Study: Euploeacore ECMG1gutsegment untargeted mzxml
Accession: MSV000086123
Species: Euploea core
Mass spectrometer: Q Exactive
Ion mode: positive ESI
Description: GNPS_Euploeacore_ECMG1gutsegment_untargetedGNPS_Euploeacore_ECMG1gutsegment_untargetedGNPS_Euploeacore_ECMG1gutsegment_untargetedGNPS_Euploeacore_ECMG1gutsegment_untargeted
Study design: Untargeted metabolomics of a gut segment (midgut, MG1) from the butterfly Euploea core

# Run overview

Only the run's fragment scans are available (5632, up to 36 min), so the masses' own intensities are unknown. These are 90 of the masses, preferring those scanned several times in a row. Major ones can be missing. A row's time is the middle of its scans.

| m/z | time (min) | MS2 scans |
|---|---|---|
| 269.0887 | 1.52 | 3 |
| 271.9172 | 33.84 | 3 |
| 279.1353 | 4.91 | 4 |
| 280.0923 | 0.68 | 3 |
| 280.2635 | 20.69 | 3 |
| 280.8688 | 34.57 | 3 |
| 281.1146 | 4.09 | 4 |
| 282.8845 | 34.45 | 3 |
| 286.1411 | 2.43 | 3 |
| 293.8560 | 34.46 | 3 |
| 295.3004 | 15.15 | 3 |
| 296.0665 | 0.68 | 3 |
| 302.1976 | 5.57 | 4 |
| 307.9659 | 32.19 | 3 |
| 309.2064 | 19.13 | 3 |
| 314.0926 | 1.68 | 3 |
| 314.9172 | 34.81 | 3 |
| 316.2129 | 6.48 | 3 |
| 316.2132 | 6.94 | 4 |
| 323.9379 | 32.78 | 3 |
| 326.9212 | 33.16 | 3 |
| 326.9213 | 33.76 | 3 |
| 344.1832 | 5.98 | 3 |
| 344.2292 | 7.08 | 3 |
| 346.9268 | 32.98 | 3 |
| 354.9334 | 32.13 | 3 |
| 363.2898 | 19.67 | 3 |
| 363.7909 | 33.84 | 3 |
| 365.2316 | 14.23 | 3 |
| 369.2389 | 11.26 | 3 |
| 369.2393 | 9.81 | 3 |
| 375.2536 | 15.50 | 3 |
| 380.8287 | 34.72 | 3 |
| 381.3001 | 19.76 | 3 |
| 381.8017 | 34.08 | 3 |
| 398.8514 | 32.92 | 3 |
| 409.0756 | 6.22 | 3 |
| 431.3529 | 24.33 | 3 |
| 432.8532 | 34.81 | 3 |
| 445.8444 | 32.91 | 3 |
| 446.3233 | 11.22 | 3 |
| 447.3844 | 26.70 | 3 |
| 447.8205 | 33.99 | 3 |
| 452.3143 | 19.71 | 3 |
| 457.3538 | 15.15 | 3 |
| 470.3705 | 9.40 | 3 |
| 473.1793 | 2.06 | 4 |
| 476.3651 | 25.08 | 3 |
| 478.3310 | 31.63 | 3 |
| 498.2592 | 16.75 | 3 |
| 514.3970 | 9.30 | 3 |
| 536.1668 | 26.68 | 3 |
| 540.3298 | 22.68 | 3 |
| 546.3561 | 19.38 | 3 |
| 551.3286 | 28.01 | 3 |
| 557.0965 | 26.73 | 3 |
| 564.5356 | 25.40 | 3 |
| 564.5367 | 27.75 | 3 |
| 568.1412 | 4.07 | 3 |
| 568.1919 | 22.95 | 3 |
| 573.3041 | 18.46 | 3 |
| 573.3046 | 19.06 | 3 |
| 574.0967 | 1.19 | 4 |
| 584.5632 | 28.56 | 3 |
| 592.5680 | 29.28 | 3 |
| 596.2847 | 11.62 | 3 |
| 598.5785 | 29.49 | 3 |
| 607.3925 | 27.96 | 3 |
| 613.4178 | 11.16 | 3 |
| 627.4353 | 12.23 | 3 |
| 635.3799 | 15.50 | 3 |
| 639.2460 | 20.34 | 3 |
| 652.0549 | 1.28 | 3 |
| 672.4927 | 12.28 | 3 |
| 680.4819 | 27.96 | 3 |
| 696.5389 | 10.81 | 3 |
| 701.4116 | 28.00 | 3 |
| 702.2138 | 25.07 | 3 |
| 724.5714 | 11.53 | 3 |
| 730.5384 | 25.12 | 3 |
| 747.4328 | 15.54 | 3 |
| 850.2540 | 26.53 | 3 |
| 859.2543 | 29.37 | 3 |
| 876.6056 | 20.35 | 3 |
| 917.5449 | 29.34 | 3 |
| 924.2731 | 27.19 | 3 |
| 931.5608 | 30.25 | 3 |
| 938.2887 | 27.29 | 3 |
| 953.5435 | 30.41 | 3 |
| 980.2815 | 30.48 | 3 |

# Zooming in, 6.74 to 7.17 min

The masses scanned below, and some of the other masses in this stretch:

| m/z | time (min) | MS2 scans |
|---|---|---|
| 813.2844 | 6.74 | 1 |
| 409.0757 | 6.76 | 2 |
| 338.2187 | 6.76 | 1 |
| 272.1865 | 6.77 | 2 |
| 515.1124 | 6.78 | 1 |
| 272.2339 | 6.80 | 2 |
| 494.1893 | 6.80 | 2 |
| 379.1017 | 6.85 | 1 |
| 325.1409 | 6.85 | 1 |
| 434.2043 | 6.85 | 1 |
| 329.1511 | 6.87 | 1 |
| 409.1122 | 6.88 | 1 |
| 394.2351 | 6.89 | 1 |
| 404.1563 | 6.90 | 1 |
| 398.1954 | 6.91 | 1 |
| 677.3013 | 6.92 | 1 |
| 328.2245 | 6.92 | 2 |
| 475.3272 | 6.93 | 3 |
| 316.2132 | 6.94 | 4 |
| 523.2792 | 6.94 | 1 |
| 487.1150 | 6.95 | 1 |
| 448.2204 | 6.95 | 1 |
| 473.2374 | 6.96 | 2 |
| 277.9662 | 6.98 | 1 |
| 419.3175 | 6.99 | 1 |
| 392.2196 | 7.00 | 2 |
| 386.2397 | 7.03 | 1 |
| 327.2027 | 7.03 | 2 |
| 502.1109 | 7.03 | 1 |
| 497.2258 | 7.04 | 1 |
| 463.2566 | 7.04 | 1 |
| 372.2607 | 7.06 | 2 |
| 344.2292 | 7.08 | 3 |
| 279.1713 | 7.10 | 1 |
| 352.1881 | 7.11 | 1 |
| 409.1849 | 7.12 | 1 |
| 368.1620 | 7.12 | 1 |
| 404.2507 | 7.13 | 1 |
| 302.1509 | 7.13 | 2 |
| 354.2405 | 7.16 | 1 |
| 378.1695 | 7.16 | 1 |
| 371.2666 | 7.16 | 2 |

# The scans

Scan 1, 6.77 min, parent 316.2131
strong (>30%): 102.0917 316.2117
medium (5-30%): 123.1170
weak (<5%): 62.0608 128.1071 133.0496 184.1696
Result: Ion C16H30NO5+, likely [M+H]+ of C16H29NO5; structure open. Confidence 0.90. Likely class: Fatty Acyls.
Peak assignments:
  316.2117 C16H30NO5+ (precursor)
  123.1170 C9H15+
  102.0917 C5H12NO+
  62.0608 C2H8NO+
Chance of each structure for C16H29NO5 [M+H]+:
  11% COC(=O)CCC(=O)OCCN1C(C)(C)CC(O)CC1(C)C
  3% CC1(C)CC(OC(=O)CCCC(=O)O)CC(C)(C)N1CCO (in silico)
  3% COC(=O)CCC(=O)OC1CC(C)(C)N(CCO)C(C)(C)C1 (in silico)
  83% something else

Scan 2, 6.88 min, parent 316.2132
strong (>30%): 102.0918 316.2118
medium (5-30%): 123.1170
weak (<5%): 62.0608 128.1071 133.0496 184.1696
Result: Ion C16H30NO5+, likely [M+H]+ of C16H29NO5; structure open. Confidence 0.90. Likely class: Fatty Acyls.
Peak assignments:
  316.2118 C16H30NO5+ (precursor)
  123.1170 C9H15+
  102.0918 C5H12NO+
Chance of each structure for C16H29NO5 [M+H]+:
  11% COC(=O)CCC(=O)OCCN1C(C)(C)CC(O)CC1(C)C
  3% CC1(C)CC(OC(=O)CCCC(=O)O)CC(C)(C)N1CCO (in silico)
  3% COC(=O)CCC(=O)OC1CC(C)(C)N(CCO)C(C)(C)C1 (in silico)
  83% something else

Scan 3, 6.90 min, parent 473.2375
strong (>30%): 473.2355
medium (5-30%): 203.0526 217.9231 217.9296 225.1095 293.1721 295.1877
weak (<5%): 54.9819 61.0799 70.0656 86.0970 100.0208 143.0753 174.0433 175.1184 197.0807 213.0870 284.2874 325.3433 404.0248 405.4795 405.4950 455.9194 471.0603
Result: Small ions: 86.0970 C5H12N+, 70.0656 C4H8N+.

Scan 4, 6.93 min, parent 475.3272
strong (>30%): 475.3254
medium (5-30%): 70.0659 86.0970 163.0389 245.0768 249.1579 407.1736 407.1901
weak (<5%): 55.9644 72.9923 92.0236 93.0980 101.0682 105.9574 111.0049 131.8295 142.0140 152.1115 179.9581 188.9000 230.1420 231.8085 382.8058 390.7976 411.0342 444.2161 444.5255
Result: Small ions: 142.0140 C5H4NO4+, 86.0970 C5H12N+, 72.9923 C2HO3+, 70.0659 C4H8N+.

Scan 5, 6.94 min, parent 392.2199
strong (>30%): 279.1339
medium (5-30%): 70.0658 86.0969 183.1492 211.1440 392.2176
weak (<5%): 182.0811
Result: [M+H]+ of C20H29N3O5; a weak lead is Ile-Pro-Tyr, CCC(C)C(N)C(=O)N1CCCC1C(=O)NC(Cc1ccc(O)cc1)C(=O)O or something close to it. Confidence 0.52. Likely class: Carboxylic acids and derivatives.
Peak assignments:
  392.2176 C20H30N3O5+ (precursor)
  279.1339 C14H19N2O4+
  211.1440 C11H19N2O2+
  183.1492 C10H19N2O+
  86.0969 C5H12N+
  70.0658 C4H8N+
Chance of each structure for C20H29N3O5 [M+H]+:
  10% Ile-Pro-Tyr, CCC(C)C(N)C(=O)N1CCCC1C(=O)NC(Cc1ccc(O)cc1)C(=O)O
  4% Leu-Pro-Tyr, CC(C)CC(N)C(=O)N1CCCC1C(=O)NC(Cc1ccc(O)cc1)C(=O)O
  86% something else

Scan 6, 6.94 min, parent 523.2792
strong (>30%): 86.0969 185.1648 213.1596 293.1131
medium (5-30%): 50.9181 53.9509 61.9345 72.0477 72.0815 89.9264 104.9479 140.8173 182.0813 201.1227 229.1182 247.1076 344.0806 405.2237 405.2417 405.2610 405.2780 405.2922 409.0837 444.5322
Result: Small ions: 86.0969 C5H12N+, 72.0815 C4H10N+.

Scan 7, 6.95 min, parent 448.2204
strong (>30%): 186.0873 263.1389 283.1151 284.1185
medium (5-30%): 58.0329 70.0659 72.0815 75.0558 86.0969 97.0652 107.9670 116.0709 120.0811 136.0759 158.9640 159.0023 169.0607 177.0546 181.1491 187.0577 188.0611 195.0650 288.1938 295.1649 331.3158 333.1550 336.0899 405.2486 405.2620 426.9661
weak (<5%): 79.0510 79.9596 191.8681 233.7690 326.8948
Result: Ion formula probably C21H30N5O6+. Confidence 0.61.
Peak assignments:
  333.1550 C16H21N4O4+
  295.1649 C15H23N2O4+
  284.1185 C19H14N3+
  263.1389 C14H19N2O3+
  195.0650 C10H11O4+
  186.0873 C7H12N3O3+
  177.0546 C10H9O3+
  169.0607 C7H9N2O3+
  136.0759 C8H10NO+
  120.0811 C8H10N+
  116.0709 C5H10NO2+
  97.0652 C6H9O+
  86.0969 C5H12N+
  75.0558 C2H7N2O+
  72.0815 C4H10N+
  70.0659 C4H8N+

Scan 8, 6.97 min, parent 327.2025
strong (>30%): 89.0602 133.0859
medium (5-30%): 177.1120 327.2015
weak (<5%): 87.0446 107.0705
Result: Best structure, with high confidence: heptaethylene glycol, OCCOCCOCCOCCOCCOCCOCCO (C14H30O8, [M+H]+). Confidence 0.98. Likely class: Organooxygen compounds.
Peak assignments:
  327.2015 C14H31O8+ (precursor)
  177.1120 C8H17O4+ from *CCOCCOCCOCCO
  133.0859 C6H13O3+ from *CCOCCOCCO
  89.0602 C4H9O2+ from *CCOCCO
Chance of each structure for C14H30O8 [M+H]+:
  98% heptaethylene glycol, OCCOCCOCCOCCOCCOCCOCCO
  2% something else

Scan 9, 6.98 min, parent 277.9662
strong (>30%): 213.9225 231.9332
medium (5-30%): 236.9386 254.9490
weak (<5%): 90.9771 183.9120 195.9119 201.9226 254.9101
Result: Likely inorganic or metal-containing ion. Confidence 0.80.

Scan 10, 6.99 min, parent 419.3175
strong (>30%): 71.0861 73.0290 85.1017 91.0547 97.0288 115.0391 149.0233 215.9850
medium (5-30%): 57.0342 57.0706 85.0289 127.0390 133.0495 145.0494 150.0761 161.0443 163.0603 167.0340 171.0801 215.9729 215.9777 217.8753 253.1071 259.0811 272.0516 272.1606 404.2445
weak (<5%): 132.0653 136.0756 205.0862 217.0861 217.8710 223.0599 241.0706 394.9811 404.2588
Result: Small ions: 115.0391 C5H7O3+, 97.0288 C5H5O2+, 91.0547 C7H7+, 85.1017 C6H13+, 85.0289 C4H5O2+, 73.0290 C3H5O2+, 71.0861 C5H11+, 57.0706 C4H9+, 57.0342 C3H5O+. Candidate ion formulas, none certain: C26H43O4+ 0.31.

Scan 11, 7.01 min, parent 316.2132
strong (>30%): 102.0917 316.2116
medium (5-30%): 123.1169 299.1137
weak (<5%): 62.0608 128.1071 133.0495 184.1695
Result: Ion C16H30NO5+, likely [M+H]+ of C16H29NO5; structure open. Confidence 0.90. Likely class: Fatty Acyls.
Peak assignments:
  316.2116 C16H30NO5+ (precursor)
  123.1169 C9H15+
  102.0917 C5H12NO+
  62.0608 C2H8NO+
Chance of each structure for C16H29NO5 [M+H]+:
  11% COC(=O)CCC(=O)OCCN1C(C)(C)CC(O)CC1(C)C
  3% CC1(C)CC(OC(=O)CCCC(=O)O)CC(C)(C)N1CCO (in silico)
  3% COC(=O)CCC(=O)OC1CC(C)(C)N(CCO)C(C)(C)C1 (in silico)
  83% something else

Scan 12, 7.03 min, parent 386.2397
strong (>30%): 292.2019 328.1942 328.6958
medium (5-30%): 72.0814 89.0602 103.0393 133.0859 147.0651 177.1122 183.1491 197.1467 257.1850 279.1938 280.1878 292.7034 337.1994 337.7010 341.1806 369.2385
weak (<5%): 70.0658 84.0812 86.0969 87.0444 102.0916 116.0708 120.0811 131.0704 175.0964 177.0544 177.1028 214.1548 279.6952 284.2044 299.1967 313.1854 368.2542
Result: Small ions: 103.0393 C4H7O3+, 89.0602 C4H9O2+, 72.0814 C4H10N+.

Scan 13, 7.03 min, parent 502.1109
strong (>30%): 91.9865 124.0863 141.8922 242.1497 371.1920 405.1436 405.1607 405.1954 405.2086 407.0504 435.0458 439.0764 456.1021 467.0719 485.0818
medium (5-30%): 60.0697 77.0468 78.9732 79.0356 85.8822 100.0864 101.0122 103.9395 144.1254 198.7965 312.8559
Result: Candidate ion formulas, none certain: C23H24N3O6S2+ 0.66. The first would be C23H23N3O6S2 as [M+H]+. Under C23H24N3O6S2+: fragment formulas: 485.0818 C23H21N2O6S2+, 467.0719 C23H19N2O5S2+, 439.0764 C22H19N2O4S2+, 435.0458 C22H15N2O4S2+, 405.1436 C23H21N2O5+, 124.0863 C6H10N3+, 100.0864 C4H10N3+.

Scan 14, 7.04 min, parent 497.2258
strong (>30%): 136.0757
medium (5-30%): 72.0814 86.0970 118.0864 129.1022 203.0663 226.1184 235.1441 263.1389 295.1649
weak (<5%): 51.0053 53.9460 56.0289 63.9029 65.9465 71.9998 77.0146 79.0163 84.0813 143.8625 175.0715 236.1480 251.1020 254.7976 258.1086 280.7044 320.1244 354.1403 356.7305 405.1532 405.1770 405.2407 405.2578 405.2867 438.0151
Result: Small ions: 118.0864 C5H12NO2+, 86.0970 C5H12N+, 72.0814 C4H10N+.

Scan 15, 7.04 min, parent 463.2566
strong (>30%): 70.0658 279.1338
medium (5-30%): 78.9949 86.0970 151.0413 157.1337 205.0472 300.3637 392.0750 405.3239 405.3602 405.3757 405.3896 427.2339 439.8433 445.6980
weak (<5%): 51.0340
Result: Ion formula probably C23H35N4O6+. Confidence 0.79.
Peak assignments:
  427.2339 C23H31N4O4+ loss of 2 H2O
  279.1338 C14H19N2O4+
  157.1337 C8H17N2O+
  86.0970 C5H12N+
  70.0658 C4H8N+
Chance of each structure for C23H34N4O6 [M+H]+:
  9% CCC(C)C(NC(=O)C(C)N)C(=O)N1CCCC1C(=O)NC(Cc1ccc(O)cc1)C(=O)O (in silico)
  4% CC(C)CC(NC(=O)C(C)N)C(=O)N1CCCC1C(=O)NC(Cc1ccc(O)cc1)C(=O)O (in silico)
  3% CC(C)CC(N)C(=O)NC(C)C(=O)N1CCCC1C(=O)NC(Cc1ccc(O)cc1)C(=O)O (in silico)
  3% CCC(C)C(N)C(=O)NC(C)C(=O)N1CCCC1C(=O)NC(Cc1ccc(O)cc1)C(=O)O (in silico)
  81% something else

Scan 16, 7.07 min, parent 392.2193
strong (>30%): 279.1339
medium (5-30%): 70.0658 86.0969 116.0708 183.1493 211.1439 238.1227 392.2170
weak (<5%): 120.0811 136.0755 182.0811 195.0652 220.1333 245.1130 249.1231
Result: [M+H]+ of C20H29N3O5; a weak lead is Ile-Pro-Tyr, CCC(C)C(N)C(=O)N1CCCC1C(=O)NC(Cc1ccc(O)cc1)C(=O)O or something close to it. Confidence 0.52.
Peak assignments:
  392.2170 C20H30N3O5+ (precursor)
  279.1339 C14H19N2O4+
  211.1439 C11H19N2O2+
  195.0652 C10H11O4+
  183.1493 C10H19N2O+
  116.0708 C5H10NO2+
  86.0969 C5H12N+
  70.0658 C4H8N+
Chance of each structure for C20H29N3O5 [M+H]+:
  10% Ile-Pro-Tyr, CCC(C)C(N)C(=O)N1CCCC1C(=O)NC(Cc1ccc(O)cc1)C(=O)O
  4% Leu-Pro-Tyr, CC(C)CC(N)C(=O)N1CCCC1C(=O)NC(Cc1ccc(O)cc1)C(=O)O
  86% something else

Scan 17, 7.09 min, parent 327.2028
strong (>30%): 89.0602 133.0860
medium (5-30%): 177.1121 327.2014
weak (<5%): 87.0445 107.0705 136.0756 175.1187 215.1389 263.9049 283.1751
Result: The ion is C14H31O8+. Confidence 1.00.
Peak assignments:
  327.2014 C14H31O8+ (precursor)
  177.1121 C8H17O4+
  133.0860 C6H13O3+
  89.0602 C4H9O2+

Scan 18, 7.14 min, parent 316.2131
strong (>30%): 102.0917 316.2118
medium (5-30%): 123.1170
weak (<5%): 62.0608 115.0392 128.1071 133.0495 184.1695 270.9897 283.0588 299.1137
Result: Ion C16H30NO5+, likely [M+H]+ of C16H29NO5; structure open. Confidence 0.90. Likely class: Fatty Acyls.
Peak assignments:
  316.2118 C16H30NO5+ (precursor)
  123.1170 C9H15+
  102.0917 C5H12NO+
  62.0608 C2H8NO+
Chance of each structure for C16H29NO5 [M+H]+:
  11% COC(=O)CCC(=O)OCCN1C(C)(C)CC(O)CC1(C)C
  3% CC1(C)CC(OC(=O)CCCC(=O)O)CC(C)(C)N1CCO (in silico)
  3% COC(=O)CCC(=O)OC1CC(C)(C)N(CCO)C(C)(C)C1 (in silico)
  83% something else

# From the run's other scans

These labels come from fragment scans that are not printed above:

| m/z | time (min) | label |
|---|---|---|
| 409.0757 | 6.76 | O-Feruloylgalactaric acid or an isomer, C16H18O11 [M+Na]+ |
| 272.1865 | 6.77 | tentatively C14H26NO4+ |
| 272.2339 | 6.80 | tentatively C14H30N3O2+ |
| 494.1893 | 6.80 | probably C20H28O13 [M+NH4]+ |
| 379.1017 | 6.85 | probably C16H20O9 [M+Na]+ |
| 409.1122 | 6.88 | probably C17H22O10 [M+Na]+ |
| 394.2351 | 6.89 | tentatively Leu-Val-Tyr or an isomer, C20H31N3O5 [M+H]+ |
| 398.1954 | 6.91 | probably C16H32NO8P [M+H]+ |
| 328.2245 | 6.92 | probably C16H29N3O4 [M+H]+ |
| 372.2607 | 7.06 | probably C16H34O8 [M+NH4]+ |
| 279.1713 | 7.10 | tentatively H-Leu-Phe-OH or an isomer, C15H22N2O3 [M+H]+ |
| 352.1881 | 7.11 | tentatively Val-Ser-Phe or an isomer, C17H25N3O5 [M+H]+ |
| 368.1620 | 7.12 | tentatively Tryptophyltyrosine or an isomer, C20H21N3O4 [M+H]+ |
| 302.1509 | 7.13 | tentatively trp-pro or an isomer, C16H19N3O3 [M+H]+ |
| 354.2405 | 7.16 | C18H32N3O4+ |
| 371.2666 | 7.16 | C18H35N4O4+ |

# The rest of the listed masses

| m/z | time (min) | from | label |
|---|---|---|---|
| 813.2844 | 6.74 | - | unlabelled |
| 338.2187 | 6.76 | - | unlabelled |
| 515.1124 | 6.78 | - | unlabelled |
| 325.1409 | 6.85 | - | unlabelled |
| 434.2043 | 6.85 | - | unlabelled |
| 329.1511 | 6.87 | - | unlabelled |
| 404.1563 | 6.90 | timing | probably [M+NH4]+ of the molecule that gives 409.1122 (C17H22O10) |
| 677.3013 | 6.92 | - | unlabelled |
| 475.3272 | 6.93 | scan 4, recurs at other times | unlabelled (perhaps background, or a peak's tail) |
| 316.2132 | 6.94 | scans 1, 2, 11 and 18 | probably C16H29NO5 [M+H]+ |
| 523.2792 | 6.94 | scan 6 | unlabelled |
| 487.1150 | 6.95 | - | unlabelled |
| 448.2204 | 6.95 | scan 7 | tentatively C21H30N5O6+ |
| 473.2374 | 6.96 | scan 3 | unlabelled |
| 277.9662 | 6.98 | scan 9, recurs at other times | probably an inorganic or metal-containing ion (perhaps background, or a peak's tail) |
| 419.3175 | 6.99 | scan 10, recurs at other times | unlabelled (perhaps background, or a peak's tail) |
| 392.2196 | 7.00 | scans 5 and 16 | tentatively Ile-Pro-Tyr or an isomer, C20H29N3O5 [M+H]+ |
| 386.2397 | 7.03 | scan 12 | unlabelled |
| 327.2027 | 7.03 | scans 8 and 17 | heptaethylene glycol, C14H30O8 [M+H]+, usually a lab contaminant |
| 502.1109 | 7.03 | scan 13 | unlabelled |
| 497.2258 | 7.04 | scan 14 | unlabelled |
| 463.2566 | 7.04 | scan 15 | tentatively C23H35N4O6+ |
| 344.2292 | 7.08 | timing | probably [M+NH4]+ of the molecule that gives 327.2027 (heptaethylene glycol), usually a lab contaminant |
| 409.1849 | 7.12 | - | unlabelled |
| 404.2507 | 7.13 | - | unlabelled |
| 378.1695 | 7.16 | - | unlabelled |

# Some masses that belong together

- At 6.88 min, 2 masses probably come from one molecule, C17H22O10: 409.1122 [M+Na]+ and 404.1563 [M+NH4]+.
- At 7.03 min, 2 masses probably come from one molecule, heptaethylene glycol (C14H30O8), usually a lab contaminant: 327.2027 [M+H]+ and 344.2292 [M+NH4]+.